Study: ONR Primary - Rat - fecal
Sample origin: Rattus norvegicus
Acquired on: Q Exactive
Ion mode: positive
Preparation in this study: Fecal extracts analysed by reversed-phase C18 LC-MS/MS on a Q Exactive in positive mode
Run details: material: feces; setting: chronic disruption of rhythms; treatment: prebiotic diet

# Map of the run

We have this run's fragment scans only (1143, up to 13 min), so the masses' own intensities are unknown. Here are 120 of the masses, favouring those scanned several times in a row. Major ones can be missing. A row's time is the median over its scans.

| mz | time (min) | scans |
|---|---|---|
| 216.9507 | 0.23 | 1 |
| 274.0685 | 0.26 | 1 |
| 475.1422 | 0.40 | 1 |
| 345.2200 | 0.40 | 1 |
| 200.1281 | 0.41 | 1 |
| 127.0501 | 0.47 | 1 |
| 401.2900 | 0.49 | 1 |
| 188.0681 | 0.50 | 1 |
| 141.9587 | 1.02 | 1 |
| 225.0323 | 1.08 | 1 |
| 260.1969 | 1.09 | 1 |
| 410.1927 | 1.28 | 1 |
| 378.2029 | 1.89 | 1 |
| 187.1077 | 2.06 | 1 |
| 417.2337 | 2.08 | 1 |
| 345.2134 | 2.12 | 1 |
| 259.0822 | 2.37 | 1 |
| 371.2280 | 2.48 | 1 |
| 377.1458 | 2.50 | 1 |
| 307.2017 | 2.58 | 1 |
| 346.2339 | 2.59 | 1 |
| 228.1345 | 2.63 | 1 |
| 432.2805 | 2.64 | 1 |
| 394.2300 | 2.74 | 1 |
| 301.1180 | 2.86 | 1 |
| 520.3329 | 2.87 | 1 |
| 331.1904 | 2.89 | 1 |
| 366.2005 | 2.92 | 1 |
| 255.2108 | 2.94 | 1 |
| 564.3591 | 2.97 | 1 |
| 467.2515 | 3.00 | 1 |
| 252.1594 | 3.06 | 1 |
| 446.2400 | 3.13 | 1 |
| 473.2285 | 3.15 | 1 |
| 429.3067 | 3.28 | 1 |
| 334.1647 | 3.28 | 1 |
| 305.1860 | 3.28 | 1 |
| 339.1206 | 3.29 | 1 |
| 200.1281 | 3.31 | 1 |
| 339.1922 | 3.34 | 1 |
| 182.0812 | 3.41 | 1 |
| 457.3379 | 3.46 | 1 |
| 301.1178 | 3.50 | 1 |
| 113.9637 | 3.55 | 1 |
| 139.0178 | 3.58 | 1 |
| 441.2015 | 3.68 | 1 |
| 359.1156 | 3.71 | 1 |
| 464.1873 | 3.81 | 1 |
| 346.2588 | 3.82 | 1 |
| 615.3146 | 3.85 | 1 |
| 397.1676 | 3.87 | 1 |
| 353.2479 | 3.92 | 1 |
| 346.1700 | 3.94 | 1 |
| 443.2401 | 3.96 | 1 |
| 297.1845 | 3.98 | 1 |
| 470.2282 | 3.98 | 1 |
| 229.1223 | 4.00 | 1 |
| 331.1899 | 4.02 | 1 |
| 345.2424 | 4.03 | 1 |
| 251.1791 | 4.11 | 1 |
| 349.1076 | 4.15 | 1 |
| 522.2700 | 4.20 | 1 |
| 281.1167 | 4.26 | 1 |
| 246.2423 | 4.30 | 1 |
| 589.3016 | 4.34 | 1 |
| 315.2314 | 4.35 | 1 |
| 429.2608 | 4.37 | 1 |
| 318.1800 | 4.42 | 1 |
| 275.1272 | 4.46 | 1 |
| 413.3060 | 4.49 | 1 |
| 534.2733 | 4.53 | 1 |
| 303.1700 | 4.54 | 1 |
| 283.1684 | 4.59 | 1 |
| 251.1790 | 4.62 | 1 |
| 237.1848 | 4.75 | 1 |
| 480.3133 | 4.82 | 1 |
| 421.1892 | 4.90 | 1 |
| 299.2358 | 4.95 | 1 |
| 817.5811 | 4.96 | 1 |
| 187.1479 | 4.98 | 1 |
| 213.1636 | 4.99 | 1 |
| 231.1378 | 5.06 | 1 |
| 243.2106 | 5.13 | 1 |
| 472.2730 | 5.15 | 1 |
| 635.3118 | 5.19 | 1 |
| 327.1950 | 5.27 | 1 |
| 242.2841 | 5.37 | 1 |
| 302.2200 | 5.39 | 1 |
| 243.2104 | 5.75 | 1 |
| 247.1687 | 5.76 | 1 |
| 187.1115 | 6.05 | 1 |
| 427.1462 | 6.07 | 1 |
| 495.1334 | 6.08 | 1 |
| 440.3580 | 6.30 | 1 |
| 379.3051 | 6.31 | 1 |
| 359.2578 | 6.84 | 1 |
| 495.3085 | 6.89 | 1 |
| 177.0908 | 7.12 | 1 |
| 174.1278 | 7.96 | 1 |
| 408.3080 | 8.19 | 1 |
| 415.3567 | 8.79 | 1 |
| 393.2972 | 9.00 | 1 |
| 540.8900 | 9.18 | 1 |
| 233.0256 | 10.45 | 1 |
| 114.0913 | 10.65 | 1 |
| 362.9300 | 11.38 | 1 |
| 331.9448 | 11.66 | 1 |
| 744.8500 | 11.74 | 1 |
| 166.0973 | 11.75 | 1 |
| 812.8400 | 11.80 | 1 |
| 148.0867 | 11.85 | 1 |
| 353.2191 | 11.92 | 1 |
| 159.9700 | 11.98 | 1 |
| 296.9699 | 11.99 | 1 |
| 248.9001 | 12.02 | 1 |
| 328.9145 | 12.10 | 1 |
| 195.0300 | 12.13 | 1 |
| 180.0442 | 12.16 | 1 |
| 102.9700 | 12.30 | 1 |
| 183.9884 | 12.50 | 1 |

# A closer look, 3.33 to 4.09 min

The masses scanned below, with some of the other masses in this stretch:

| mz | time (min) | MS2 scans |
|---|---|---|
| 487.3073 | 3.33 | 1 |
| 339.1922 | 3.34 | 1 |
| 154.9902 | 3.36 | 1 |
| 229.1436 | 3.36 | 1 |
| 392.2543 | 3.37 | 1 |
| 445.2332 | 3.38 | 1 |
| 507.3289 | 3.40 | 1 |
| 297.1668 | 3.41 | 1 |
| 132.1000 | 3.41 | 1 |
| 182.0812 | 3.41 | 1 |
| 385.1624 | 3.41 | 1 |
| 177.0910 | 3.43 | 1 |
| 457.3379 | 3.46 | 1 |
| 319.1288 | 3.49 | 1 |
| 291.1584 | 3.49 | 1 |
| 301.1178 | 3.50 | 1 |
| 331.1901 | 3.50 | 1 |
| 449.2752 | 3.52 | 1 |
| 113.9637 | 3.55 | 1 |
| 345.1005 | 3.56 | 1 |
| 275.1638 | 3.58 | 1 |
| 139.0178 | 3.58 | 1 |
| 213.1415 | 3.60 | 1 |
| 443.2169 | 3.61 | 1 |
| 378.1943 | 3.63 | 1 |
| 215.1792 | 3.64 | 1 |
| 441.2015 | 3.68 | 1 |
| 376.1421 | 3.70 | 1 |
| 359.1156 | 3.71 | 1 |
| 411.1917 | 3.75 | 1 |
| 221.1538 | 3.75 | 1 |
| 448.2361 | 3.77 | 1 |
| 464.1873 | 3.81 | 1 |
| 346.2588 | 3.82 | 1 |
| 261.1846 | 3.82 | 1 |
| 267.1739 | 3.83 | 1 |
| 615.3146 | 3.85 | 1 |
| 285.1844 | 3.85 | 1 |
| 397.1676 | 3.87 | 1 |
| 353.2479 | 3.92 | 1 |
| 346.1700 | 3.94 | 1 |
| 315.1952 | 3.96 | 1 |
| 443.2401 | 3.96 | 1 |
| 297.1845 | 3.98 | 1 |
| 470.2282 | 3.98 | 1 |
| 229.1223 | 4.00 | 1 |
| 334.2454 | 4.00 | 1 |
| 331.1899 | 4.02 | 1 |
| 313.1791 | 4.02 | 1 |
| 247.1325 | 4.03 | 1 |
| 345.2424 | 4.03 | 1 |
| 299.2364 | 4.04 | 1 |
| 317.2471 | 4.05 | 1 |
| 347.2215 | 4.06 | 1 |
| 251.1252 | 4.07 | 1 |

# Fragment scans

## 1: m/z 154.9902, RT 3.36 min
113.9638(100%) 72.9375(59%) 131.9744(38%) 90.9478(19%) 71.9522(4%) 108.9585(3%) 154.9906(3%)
Reads as inorganic or metal-containing ion. Estimated probability 0.80.

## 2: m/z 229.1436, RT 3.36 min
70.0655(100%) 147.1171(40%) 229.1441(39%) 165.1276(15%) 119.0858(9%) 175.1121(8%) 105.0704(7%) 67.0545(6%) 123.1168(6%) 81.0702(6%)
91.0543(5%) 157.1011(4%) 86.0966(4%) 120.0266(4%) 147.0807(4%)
Losses from the precursor: CH2O2 + H2O to 165.1276. By mass alone: 165.1276 C11H17O+, 123.1168 C9H15+, 81.0702 C6H9+, 70.0655 C4H8N+, 67.0545 C5H7+. Possible markers: 70.0655 (proline immonium).

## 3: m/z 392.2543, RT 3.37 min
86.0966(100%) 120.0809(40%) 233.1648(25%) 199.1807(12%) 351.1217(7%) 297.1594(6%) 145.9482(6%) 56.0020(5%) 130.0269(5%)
Tentatively Leu-Leu-Phe, CC(C)CC(N)C(=O)NC(CC(C)C)C(=O)NC(Cc1ccccc1)C(=O)O or a related isomer (C21H33N3O4, [M+H]+). Estimated probability 0.52. Likely class: Polypeptides.
Peak formulas, by exact mass: m/z 297.1594 C18H21N2O2+ | m/z 233.1648 C14H21N2O+ (loss of C7H13NO3) | m/z 199.1807 C11H23N2O+ (loss of C10H11NO3) | m/z 120.0809 C8H10N+ | m/z 86.0966 C5H12N+
Candidates for C21H33N3O4 [M+H]+, with the chance of each: Leu-Leu-Phe, CC(C)CC(N)C(=O)NC(CC(C)C)C(=O)NC(Cc1ccccc1)C(=O)O, p=0.21 | Ile-Leu-Phe, CCC(C)C(N)C(=O)NC(CC(C)C)C(=O)NC(Cc1ccccc1)C(=O)O, p=0.05 | Leu-Ile-Phe, CCC(C)C(NC(=O)C(N)CC(C)C)C(=O)NC(Cc1ccccc1)C(=O)O, p=0.05 | Ile-Ile-Phe, CCC(C)C(N)C(=O)NC(C(=O)NC(Cc1ccccc1)C(=O)O)C(C)CC, p=0.04 | none of these, p=0.65

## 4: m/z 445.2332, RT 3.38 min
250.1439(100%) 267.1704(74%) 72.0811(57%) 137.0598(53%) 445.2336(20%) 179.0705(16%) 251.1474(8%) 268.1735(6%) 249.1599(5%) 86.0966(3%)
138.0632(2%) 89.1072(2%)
[M+H]+ of C24H32N2O6; best candidate, uncertain: JBIR-94, COc1cc(CCC(=O)NCCCCNC(=O)CCc2ccc(O)c(OC)c2)ccc1O. Estimated probability 0.70. Likely class: Phenols.
Peak formulas, by exact mass: m/z 445.2336 precursor | m/z 267.1704 C14H23N2O3+ (loss of C10H10O3) | m/z 250.1439 C14H20NO3+ (loss of C10H13NO3) | m/z 249.1599 C14H21N2O2+ (loss of C10H12O4) | m/z 179.0705 C10H11O3+ | m/z 137.0598 C8H9O2+ | m/z 72.0811 C4H10N+
Candidates for C24H32N2O6 [M+H]+, with the chance of each: JBIR-94, COc1cc(CCC(=O)NCCCCNC(=O)CCc2ccc(O)c(OC)c2)ccc1O, p=0.70 | none of these, p=0.30

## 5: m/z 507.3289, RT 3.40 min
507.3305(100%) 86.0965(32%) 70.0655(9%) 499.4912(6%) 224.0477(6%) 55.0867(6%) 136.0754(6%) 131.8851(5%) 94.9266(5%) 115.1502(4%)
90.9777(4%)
By mass alone: 136.0754 C8H10NO+, 86.0965 C5H12N+, 70.0655 C4H8N+. Possible markers: 136.0754 (tyrosine immonium), 86.0965 (leucine or isoleucine immonium), 70.0655 (proline immonium).

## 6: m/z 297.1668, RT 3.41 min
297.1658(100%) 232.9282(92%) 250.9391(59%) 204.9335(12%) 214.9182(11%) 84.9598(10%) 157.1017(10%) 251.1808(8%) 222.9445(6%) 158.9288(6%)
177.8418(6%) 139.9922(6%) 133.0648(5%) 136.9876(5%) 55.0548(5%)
Reads as inorganic or metal-containing ion. Estimated probability 0.80.

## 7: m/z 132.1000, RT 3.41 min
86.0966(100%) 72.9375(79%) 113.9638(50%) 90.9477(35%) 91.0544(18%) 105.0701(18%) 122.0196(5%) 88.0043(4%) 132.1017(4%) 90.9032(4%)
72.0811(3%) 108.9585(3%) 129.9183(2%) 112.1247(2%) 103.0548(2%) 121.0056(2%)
Likely formula C6H13NO2 ([M+H]+, ion C6H14NO2+). Much of the strong signal is not assigned to this ion.

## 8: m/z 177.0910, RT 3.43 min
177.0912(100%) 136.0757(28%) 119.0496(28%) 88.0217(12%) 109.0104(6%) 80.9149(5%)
Best ion formula, uncertain: C11H13O2+.

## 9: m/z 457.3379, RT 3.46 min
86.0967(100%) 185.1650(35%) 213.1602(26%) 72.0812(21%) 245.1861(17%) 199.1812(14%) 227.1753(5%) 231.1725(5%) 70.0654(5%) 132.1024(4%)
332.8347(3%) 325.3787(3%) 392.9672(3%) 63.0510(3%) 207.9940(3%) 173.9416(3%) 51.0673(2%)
Likely formula C23H44N4O5 ([M+H]+, ion C23H45N4O5+). Estimated probability 0.98.
Peak formulas, by exact mass: m/z 245.1861 C12H25N2O3+ | m/z 227.1753 C12H23N2O2+ | m/z 213.1602 C11H21N2O2+ | m/z 199.1812 C11H23N2O+ | m/z 185.1650 C10H21N2O+ | m/z 86.0967 C5H12N+ | m/z 72.0812 C4H10N+ | m/z 70.0654 C4H8N+

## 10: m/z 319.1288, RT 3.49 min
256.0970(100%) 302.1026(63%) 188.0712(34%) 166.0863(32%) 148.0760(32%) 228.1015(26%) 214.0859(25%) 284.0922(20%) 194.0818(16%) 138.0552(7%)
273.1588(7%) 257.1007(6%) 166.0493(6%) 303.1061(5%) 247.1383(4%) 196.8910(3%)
The ion is C16H19N2O5+. Estimated probability 0.98.
Peak formulas, by exact mass: m/z 302.1026 C16H16NO5+ (loss of NH3) | m/z 284.0922 C16H14NO4+ (loss of H2O + NH3) | m/z 256.0970 C15H14NO3+ (loss of CH5NO2) | m/z 228.1015 C14H14NO2+ (loss of C2H5NO3) | m/z 214.0859 C13H12NO2+ (loss of C3H7NO3) | m/z 194.0818 C10H12NO3+ (loss of C6H7NO2) | m/z 188.0712 C11H10NO2+ (loss of C5H9NO3) | m/z 166.0863 C9H12NO2+ (loss of C7H7NO3) | m/z 166.0493 C8H8NO3+ (loss of C8H11NO2) | m/z 148.0760 C9H10NO+ (loss of C7H9NO4) | m/z 138.0552 C7H8NO2+ (loss of C9H11NO3)

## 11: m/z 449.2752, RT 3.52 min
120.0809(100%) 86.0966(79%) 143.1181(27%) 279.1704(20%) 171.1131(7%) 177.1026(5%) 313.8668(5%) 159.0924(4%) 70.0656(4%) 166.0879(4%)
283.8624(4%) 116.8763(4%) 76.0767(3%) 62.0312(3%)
Likely formula C23H36N4O5 ([M+H]+, ion C23H37N4O5+). Estimated probability 0.98. Likely class: Polypeptides.
Peak formulas, by exact mass: m/z 279.1704 C15H23N2O3+ (loss of C8H14N2O2) | m/z 177.1026 C10H13N2O+ | m/z 171.1131 C8H15N2O2+ | m/z 159.0924 C10H11N2+ | m/z 143.1181 C7H15N2O+ | m/z 120.0809 C8H10N+ | m/z 86.0966 C5H12N+

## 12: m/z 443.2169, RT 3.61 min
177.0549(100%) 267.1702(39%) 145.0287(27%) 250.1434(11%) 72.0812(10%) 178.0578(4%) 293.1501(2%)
The ion is C24H31N2O6+. Estimated probability 0.95. Likely class: Cinnamic acids and derivatives.
Peak formulas, by exact mass: m/z 267.1702 C14H23N2O3+ (loss of C10H8O3) | m/z 250.1434 C14H20NO3+ (loss of C10H11NO3) | m/z 177.0549 C10H9O3+ | m/z 145.0287 C9H5O2+ | m/z 72.0812 C4H10N+

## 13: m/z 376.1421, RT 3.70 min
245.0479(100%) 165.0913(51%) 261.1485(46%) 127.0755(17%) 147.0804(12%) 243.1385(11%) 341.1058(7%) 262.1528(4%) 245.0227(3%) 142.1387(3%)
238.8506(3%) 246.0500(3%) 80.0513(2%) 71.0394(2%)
[M+NH4]+ of C16H22O7S; best candidate, uncertain: Cc1c(C)c2c(c(C)c1OS(=O)(=O)O)CCC(C)(CCC(=O)O)O2. Estimated probability 0.54.
Peak formulas, by exact mass: m/z 341.1058 C16H21O6S+ (loss of H2O + NH3) | m/z 245.0479 C10H13O5S+ (loss of C6H13NO2) | m/z 165.0913 C10H13O2+ | m/z 147.0804 C10H11O+ | m/z 127.0755 C7H11O2+
Candidates for C16H22O7S [M+NH4]+, with the chance of each: Cc1c(C)c2c(c(C)c1OS(=O)(=O)O)CCC(C)(CCC(=O)O)O2, p=0.54 | Cc1c(C)c(OS(=O)(=O)O)c(C)c(CCC2(C)CCC(=O)O2)c1O, p=0.14 | none of these, p=0.32

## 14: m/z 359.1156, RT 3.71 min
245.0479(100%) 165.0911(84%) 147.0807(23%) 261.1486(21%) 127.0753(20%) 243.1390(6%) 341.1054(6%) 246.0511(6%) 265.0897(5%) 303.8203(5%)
Elutes with scan 13, and the two masses fit one molecule, C16H22O7S, as [M+NH4]+ there and [M+H]+ here. [M+H]+ of C16H22O7S; best candidate, uncertain: Cc1c(C)c2c(c(C)c1OS(=O)(=O)O)CCC(C)(CCC(=O)O)O2. Estimated probability 0.61.
Peak formulas, by exact mass: m/z 341.1054 C16H21O6S+ (loss of H2O) | m/z 265.0897 C14H17O3S+ (loss of C2H6O4) | m/z 261.1486 C16H21O3+ (loss of H2O4S) | m/z 245.0479 C10H13O5S+ (loss of C6H10O2) | m/z 165.0911 C10H13O2+ (loss of C6H10O5S) | m/z 147.0807 C10H11O+ | m/z 127.0753 C7H11O2+
Candidates for C16H22O7S [M+H]+, with the chance of each: Cc1c(C)c2c(c(C)c1OS(=O)(=O)O)CCC(C)(CCC(=O)O)O2, p=0.61 | Cc1c(C)c(OS(=O)(=O)O)c(C)c(CCC2(C)CCC(=O)O2)c1O, p=0.08 | none of these, p=0.31

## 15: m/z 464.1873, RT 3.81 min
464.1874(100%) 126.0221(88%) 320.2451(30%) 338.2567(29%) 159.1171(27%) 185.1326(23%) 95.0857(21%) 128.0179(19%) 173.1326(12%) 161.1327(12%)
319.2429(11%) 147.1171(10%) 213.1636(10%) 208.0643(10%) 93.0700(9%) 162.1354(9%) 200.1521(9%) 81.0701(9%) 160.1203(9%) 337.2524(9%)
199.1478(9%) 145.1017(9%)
By mass alone: 173.1326 C13H17+, 161.1327 C12H17+, 159.1171 C12H15+, 147.1171 C11H15+, 145.1017 C11H13+, 95.0857 C7H11+, 93.0700 C7H9+, 81.0701 C6H9+.

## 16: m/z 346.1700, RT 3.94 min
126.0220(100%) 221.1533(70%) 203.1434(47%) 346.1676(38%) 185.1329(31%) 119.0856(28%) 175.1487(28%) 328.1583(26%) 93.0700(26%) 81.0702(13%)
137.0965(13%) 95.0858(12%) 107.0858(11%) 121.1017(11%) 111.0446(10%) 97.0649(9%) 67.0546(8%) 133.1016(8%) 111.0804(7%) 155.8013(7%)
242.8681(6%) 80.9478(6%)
Likely formula C16H27NO5S ([M+H]+, ion C16H28NO5S+). Estimated probability 0.71.
Peak formulas, by exact mass: m/z 346.1676 precursor | m/z 328.1583 C16H26NO4S+ (loss of H2O) | m/z 221.1533 C14H21O2+ (loss of C2H7NO3S) | m/z 203.1434 C14H19O+ | m/z 185.1329 C14H17+ | m/z 175.1487 C13H19+ (loss of C3H9NO5S) | m/z 137.0965 C9H13O+ | m/z 133.1016 C10H13+ | m/z 126.0220 C2H8NO3S+ | m/z 121.1017 C9H13+ | m/z 119.0856 C9H11+ | m/z 111.0804 C7H11O+ | m/z 111.0446 C6H7O2+ | m/z 107.0858 C8H11+ | m/z 97.0649 C6H9O+ | m/z 95.0858 C7H11+ | m/z 93.0700 C7H9+ | m/z 81.0702 C6H9+ | m/z 67.0546 C5H7+

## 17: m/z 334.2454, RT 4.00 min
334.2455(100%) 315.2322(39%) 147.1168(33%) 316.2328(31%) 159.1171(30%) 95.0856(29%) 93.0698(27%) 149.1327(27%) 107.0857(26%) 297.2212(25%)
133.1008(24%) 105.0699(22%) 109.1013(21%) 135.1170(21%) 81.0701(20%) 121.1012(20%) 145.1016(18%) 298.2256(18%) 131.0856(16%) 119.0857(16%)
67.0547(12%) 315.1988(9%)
The ion is C21H33O3+. What was isolated is the M+1 isotope of that ion. Estimated probability 0.98.

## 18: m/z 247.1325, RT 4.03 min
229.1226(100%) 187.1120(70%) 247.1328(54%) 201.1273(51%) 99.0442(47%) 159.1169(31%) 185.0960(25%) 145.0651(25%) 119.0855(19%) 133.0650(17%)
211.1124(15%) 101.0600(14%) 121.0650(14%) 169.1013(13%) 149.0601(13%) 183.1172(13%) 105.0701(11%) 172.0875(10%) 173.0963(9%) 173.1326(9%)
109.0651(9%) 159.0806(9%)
The ion is C15H19O3+. Estimated probability 1.00.
Peak formulas, by exact mass: m/z 247.1328 precursor | m/z 229.1226 C15H17O2+ (loss of H2O) | m/z 211.1124 C15H15O+ (loss of 2 H2O) | m/z 201.1273 C14H17O+ (loss of CH2O2) | m/z 187.1120 C13H15O+ (loss of C2H4O2) | m/z 185.0960 C13H13O+ (loss of C2H6O2) | m/z 183.1172 C14H15+ (loss of CH2O2 + H2O) | m/z 173.1326 C13H17+ (loss of C2H2O3) | m/z 173.0963 C12H13O+ (loss of C3H6O2) | m/z 172.0875 C12H12O+• | m/z 169.1013 C13H13+ (loss of C2H6O3) | m/z 159.1169 C12H15+ (loss of C3H4O3) | m/z 159.0806 C11H11O+ (loss of C4H8O2) | m/z 149.0601 C9H9O2+ (loss of C6H10O) | m/z 145.0651 C10H9O+ (loss of C5H10O2) | m/z 133.0650 C9H9O+ (loss of C6H10O2) | m/z 121.0650 C8H9O+ (loss of C7H10O2) | m/z 119.0855 C9H11+ (loss of C6H8O3) | m/z 109.0651 C7H9O+ (loss of C8H10O2) | m/z 105.0701 C8H9+ (loss of C7H10O3) | m/z 101.0600 C5H9O2+ (loss of C10H10O) | m/z 99.0442 C5H7O2+ (loss of C10H12O)

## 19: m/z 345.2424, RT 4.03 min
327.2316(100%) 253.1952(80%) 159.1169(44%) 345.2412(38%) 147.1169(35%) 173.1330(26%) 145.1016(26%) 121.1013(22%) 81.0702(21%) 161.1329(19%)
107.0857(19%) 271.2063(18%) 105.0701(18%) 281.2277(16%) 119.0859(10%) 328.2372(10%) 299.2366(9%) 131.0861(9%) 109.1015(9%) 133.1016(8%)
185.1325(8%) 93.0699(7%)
The ion is C22H33O3+. Estimated probability 1.00.
Peak formulas, by exact mass: m/z 345.2412 precursor | m/z 327.2316 C22H31O2+ (loss of H2O) | m/z 299.2366 C21H31O+ (loss of CH2O2) | m/z 281.2277 C21H29+ (loss of CH2O2 + H2O) | m/z 271.2063 C19H27O+ (loss of C3H6O2) | m/z 253.1952 C19H25+ (loss of C3H8O3) | m/z 185.1325 C14H17+ (loss of C8H16O3) | m/z 173.1330 C13H17+ (loss of C9H16O3) | m/z 161.1329 C12H17+ (loss of C10H16O3) | m/z 159.1169 C12H15+ (loss of C10H18O3) | m/z 147.1169 C11H15+ (loss of C11H18O3) | m/z 145.1016 C11H13+ | m/z 133.1016 C10H13+ | m/z 131.0861 C10H11+ | m/z 121.1013 C9H13+ | m/z 119.0859 C9H11+ | m/z 109.1015 C8H13+ | m/z 107.0857 C8H11+ | m/z 105.0701 C8H9+ | m/z 93.0699 C7H9+ | m/z 81.0702 C6H9+
Candidates, with the chance of each: Dinorhyocholic acid, CC(C(=O)O)C1CCC2C3C(O)C(O)C4CC(O)CCC4(C)C3CCC12C as [M+H-2H2O]+, p=0.17 | CC1C(=O)OC2CC3C4CCC5CC6OC6CC5(C)C4CCC3(C)C21 as [M+H]+, p=0.09 | CC1C(=O)OC2CC3C4CCC5CC(O)C(O)CC5(C)C4CCC3(C)C21 as [M+H-H2O]+, p=0.07 | CC(C(=O)O)C1CCC2C3CC(=O)C45CC4CCC5(C)C3CCC12C as [M+H]+, p=0.04 | CC1C(=O)OC2CC3C4CCC5CC(=O)CCC5(C)C4CCC3(C)C21 as [M+H]+, p=0.04 | none of these, p=0.59

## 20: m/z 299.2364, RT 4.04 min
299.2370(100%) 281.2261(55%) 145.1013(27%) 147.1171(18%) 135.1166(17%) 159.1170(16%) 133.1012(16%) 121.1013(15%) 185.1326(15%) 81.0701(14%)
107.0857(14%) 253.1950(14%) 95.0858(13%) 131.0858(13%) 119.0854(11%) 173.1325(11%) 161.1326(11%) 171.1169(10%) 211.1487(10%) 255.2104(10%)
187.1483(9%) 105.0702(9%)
The ion is C21H31O+. Estimated probability 1.00. Likely class: Steroids and steroid derivatives.
Peak formulas, by exact mass: m/z 299.2370 precursor | m/z 281.2261 C21H29+ (loss of H2O) | m/z 255.2104 C19H27+ (loss of C2H4O) | m/z 253.1950 C19H25+ (loss of C2H6O) | m/z 211.1487 C16H19+ (loss of C5H12O) | m/z 187.1483 C14H19+ (loss of C7H12O) | m/z 185.1326 C14H17+ (loss of C7H14O) | m/z 173.1325 C13H17+ (loss of C8H14O) | m/z 171.1169 C13H15+ (loss of C8H16O) | m/z 161.1326 C12H17+ (loss of C9H14O) | m/z 159.1170 C12H15+ (loss of C9H16O) | m/z 147.1171 C11H15+ (loss of C10H16O) | m/z 145.1013 C11H13+ (loss of C10H18O) | m/z 135.1166 C10H15+ (loss of C11H16O) | m/z 133.1012 C10H13+ (loss of C11H18O) | m/z 131.0858 C10H11+ (loss of C11H20O) | m/z 121.1013 C9H13+ (loss of C12H18O) | m/z 119.0854 C9H11+ (loss of C12H20O) | m/z 107.0857 C8H11+ (loss of C13H20O) | m/z 105.0702 C8H9+ (loss of C13H22O) | m/z 95.0858 C7H11+ | m/z 81.0701 C6H9+

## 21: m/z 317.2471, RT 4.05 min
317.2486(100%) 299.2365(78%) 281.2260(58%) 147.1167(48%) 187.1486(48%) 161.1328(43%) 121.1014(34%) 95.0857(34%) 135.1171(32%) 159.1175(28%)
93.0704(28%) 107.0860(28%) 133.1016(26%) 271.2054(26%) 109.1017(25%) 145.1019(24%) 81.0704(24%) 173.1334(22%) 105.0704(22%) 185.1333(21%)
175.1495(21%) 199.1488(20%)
Likely formula C21H32O2 ([M+H]+, ion C21H33O2+). Estimated probability 0.82. Likely class: Steroids and steroid derivatives.
Peak formulas, by exact mass: m/z 317.2486 precursor | m/z 299.2365 C21H31O+ (loss of H2O) | m/z 281.2260 C21H29+ (loss of 2 H2O) | m/z 271.2054 C19H27O+ (loss of C2H6O) | m/z 199.1488 C15H19+ (loss of C6H14O2) | m/z 187.1486 C14H19+ (loss of C7H14O2) | m/z 185.1333 C14H17+ (loss of C7H16O2) | m/z 173.1334 C13H17+ (loss of C8H16O2) | m/z 161.1328 C12H17+ (loss of C9H16O2) | m/z 159.1175 C12H15+ (loss of C9H18O2) | m/z 147.1167 C11H15+ (loss of C10H18O2) | m/z 145.1019 C11H13+ (loss of C10H20O2) | m/z 135.1171 C10H15+ (loss of C11H18O2) | m/z 133.1016 C10H13+ (loss of C11H20O2) | m/z 121.1014 C9H13+ (loss of C12H20O2) | m/z 109.1017 C8H13+ | m/z 107.0860 C8H11+ | m/z 105.0704 C8H9+ | m/z 95.0857 C7H11+ | m/z 93.0704 C7H9+ | m/z 81.0704 C6H9+
Candidates, with the chance of each: CC(=O)C1=CCC2C3CCC4CC(O)CCC4(C)C3CCC12C as [M+H]+, p=0.23 | CC(=O)C1(O)CCC2C3CCC4CC(O)CCC4(C)C3CCC21C as [M+H-H2O]+, p=0.05 | 3alpha,12alpha-Dihydroxy-5beta-pregnan-20-one, CC(=O)C1CCC2C3CCC4CC(O)CCC4(C)C3CC(O)C12C as [M+H-H2O]+, p=0.03 | none of these, p=0.69

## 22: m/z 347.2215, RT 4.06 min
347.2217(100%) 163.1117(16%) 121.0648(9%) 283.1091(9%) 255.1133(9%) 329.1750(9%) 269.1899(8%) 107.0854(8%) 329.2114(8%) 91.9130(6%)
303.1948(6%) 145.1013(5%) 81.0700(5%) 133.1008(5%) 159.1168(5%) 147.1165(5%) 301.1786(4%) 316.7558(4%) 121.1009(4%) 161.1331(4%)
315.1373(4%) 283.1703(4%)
The ion is C21H31O4+. Estimated probability 0.99.
Peak formulas, by exact mass: m/z 347.2217 precursor | m/z 329.2114 C21H29O3+ (loss of H2O) | m/z 303.1948 C19H27O3+ (loss of C2H4O) | m/z 283.1703 C19H23O2+ | m/z 269.1899 C19H25O+ (loss of C2H6O3) | m/z 163.1117 C11H15O+ (loss of C10H16O3) | m/z 161.1331 C12H17+ (loss of C9H14O4) | m/z 159.1168 C12H15+ (loss of C9H16O4) | m/z 147.1165 C11H15+ | m/z 145.1013 C11H13+ | m/z 133.1008 C10H13+ | m/z 121.1009 C9H13+ | m/z 121.0648 C8H9O+ | m/z 107.0854 C8H11+ | m/z 81.0700 C6H9+
Candidates, with the chance of each: 21-hydroxy-5beta-pregnane-3,11,20-trione, CC12CC(=O)C3C(CCC4CC(=O)CCC43C)C1CCC2C(=O)CO as [M+H]+, p=0.14 | Tetrahydrocortisone, CC12CCC(O)CC1CCC1C2C(=O)CC2(C)C1CCC2(O)C(=O)CO as [M+H-H2O]+, p=0.12 | COC(=O)C1CCC2C3CCC4=CC(O)CCC4(C)C3C(=O)CC12C as [M+H]+, p=0.07 | none of these, p=0.67

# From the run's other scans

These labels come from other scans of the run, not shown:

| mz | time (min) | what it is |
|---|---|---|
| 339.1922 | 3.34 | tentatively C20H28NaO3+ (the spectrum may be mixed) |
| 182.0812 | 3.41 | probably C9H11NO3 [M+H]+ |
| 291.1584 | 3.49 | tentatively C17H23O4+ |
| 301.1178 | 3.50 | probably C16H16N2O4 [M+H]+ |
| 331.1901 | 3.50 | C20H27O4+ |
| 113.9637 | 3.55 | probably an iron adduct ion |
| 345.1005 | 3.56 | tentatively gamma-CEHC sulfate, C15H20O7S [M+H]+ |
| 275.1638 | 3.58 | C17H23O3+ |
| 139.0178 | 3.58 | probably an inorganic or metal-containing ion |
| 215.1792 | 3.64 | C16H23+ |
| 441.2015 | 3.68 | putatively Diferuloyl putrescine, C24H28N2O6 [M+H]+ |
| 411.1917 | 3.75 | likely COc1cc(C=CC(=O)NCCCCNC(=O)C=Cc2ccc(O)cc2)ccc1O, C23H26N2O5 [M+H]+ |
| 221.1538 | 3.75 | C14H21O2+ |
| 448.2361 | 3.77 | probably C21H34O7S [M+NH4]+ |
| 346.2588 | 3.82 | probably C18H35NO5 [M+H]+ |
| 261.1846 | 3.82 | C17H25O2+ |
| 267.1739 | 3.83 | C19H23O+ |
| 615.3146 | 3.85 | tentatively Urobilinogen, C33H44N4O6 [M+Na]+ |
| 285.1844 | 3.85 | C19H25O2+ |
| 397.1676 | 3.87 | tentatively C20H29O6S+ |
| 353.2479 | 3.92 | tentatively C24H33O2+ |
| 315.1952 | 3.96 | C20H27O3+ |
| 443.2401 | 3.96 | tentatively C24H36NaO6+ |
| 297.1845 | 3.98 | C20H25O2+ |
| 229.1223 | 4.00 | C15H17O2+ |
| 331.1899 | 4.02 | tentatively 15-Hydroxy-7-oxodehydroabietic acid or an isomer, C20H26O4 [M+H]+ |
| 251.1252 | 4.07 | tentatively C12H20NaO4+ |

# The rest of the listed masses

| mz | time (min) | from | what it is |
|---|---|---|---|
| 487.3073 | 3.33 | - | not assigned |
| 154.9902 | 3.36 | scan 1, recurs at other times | probably an inorganic or metal-containing ion (perhaps background, or a peak's tail) |
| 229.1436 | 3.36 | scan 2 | not assigned |
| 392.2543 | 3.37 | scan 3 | tentatively Leu-Leu-Phe or an isomer, C21H33N3O4 [M+H]+ |
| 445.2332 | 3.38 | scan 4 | tentatively JBIR-94, C24H32N2O6 [M+H]+ |
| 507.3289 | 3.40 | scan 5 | not assigned |
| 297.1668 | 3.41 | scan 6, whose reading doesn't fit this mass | not assigned |
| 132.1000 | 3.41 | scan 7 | probably C6H13NO2 [M+H]+ (the spectrum may be mixed) |
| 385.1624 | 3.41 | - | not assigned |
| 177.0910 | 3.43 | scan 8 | tentatively C11H13O2+ |
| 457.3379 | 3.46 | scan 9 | probably C23H44N4O5 [M+H]+ |
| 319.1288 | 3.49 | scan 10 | C16H19N2O5+ |
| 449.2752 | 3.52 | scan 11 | probably C23H36N4O5 [M+H]+ |
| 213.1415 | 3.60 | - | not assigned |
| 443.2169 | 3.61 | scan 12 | C24H31N2O6+ |
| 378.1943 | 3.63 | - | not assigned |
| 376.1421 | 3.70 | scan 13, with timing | probably [M+NH4]+ of the molecule that gives 359.1156 (C16H22O7S) |
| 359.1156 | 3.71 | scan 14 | tentatively Cc1c(C)c2c(c(C)c1OS(=O)(=O)O)CCC(C)(CCC(=O)O)O2, C16H22O7S [M+H]+ |
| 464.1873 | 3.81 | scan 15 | not assigned |
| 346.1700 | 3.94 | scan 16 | probably C16H27NO5S [M+H]+ |
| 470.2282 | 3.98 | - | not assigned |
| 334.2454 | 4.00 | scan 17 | perhaps an isotope peak of C21H33O3+ |
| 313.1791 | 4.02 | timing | probably [M+H-H2O]+ of the molecule that gives 331.1899 (tentatively 15-Hydroxy-7-oxodehydroabietic acid or an isomer) |
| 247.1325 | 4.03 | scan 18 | C15H19O3+ |
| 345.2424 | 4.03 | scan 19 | C22H33O3+ |
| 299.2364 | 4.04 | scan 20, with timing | probably [M+H-H2O]+ of the molecule that gives 317.2471 (C21H32O2) |
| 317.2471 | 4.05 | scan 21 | probably C21H32O2 [M+H]+ |
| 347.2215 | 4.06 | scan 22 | C21H31O4+ |

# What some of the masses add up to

- At 3.71 min, 2 masses probably come from one molecule, tentatively Cc1c(C)c2c(c(C)c1OS(=O)(=O)O)CCC(C)(CCC(=O)O)O2 (C16H22O7S): 359.1156 [M+H]+ and 376.1421 [M+NH4]+.
- At 4.02 min, 2 masses probably come from one molecule, tentatively 15-Hydroxy-7-oxodehydroabietic acid or an isomer (C20H26O4): 331.1899 [M+H]+ and 313.1791 [M+H-H2O]+.
- At 4.05 min, 2 masses probably come from one molecule, C21H32O2: 317.2471 [M+H]+ and 299.2364 [M+H-H2O]+.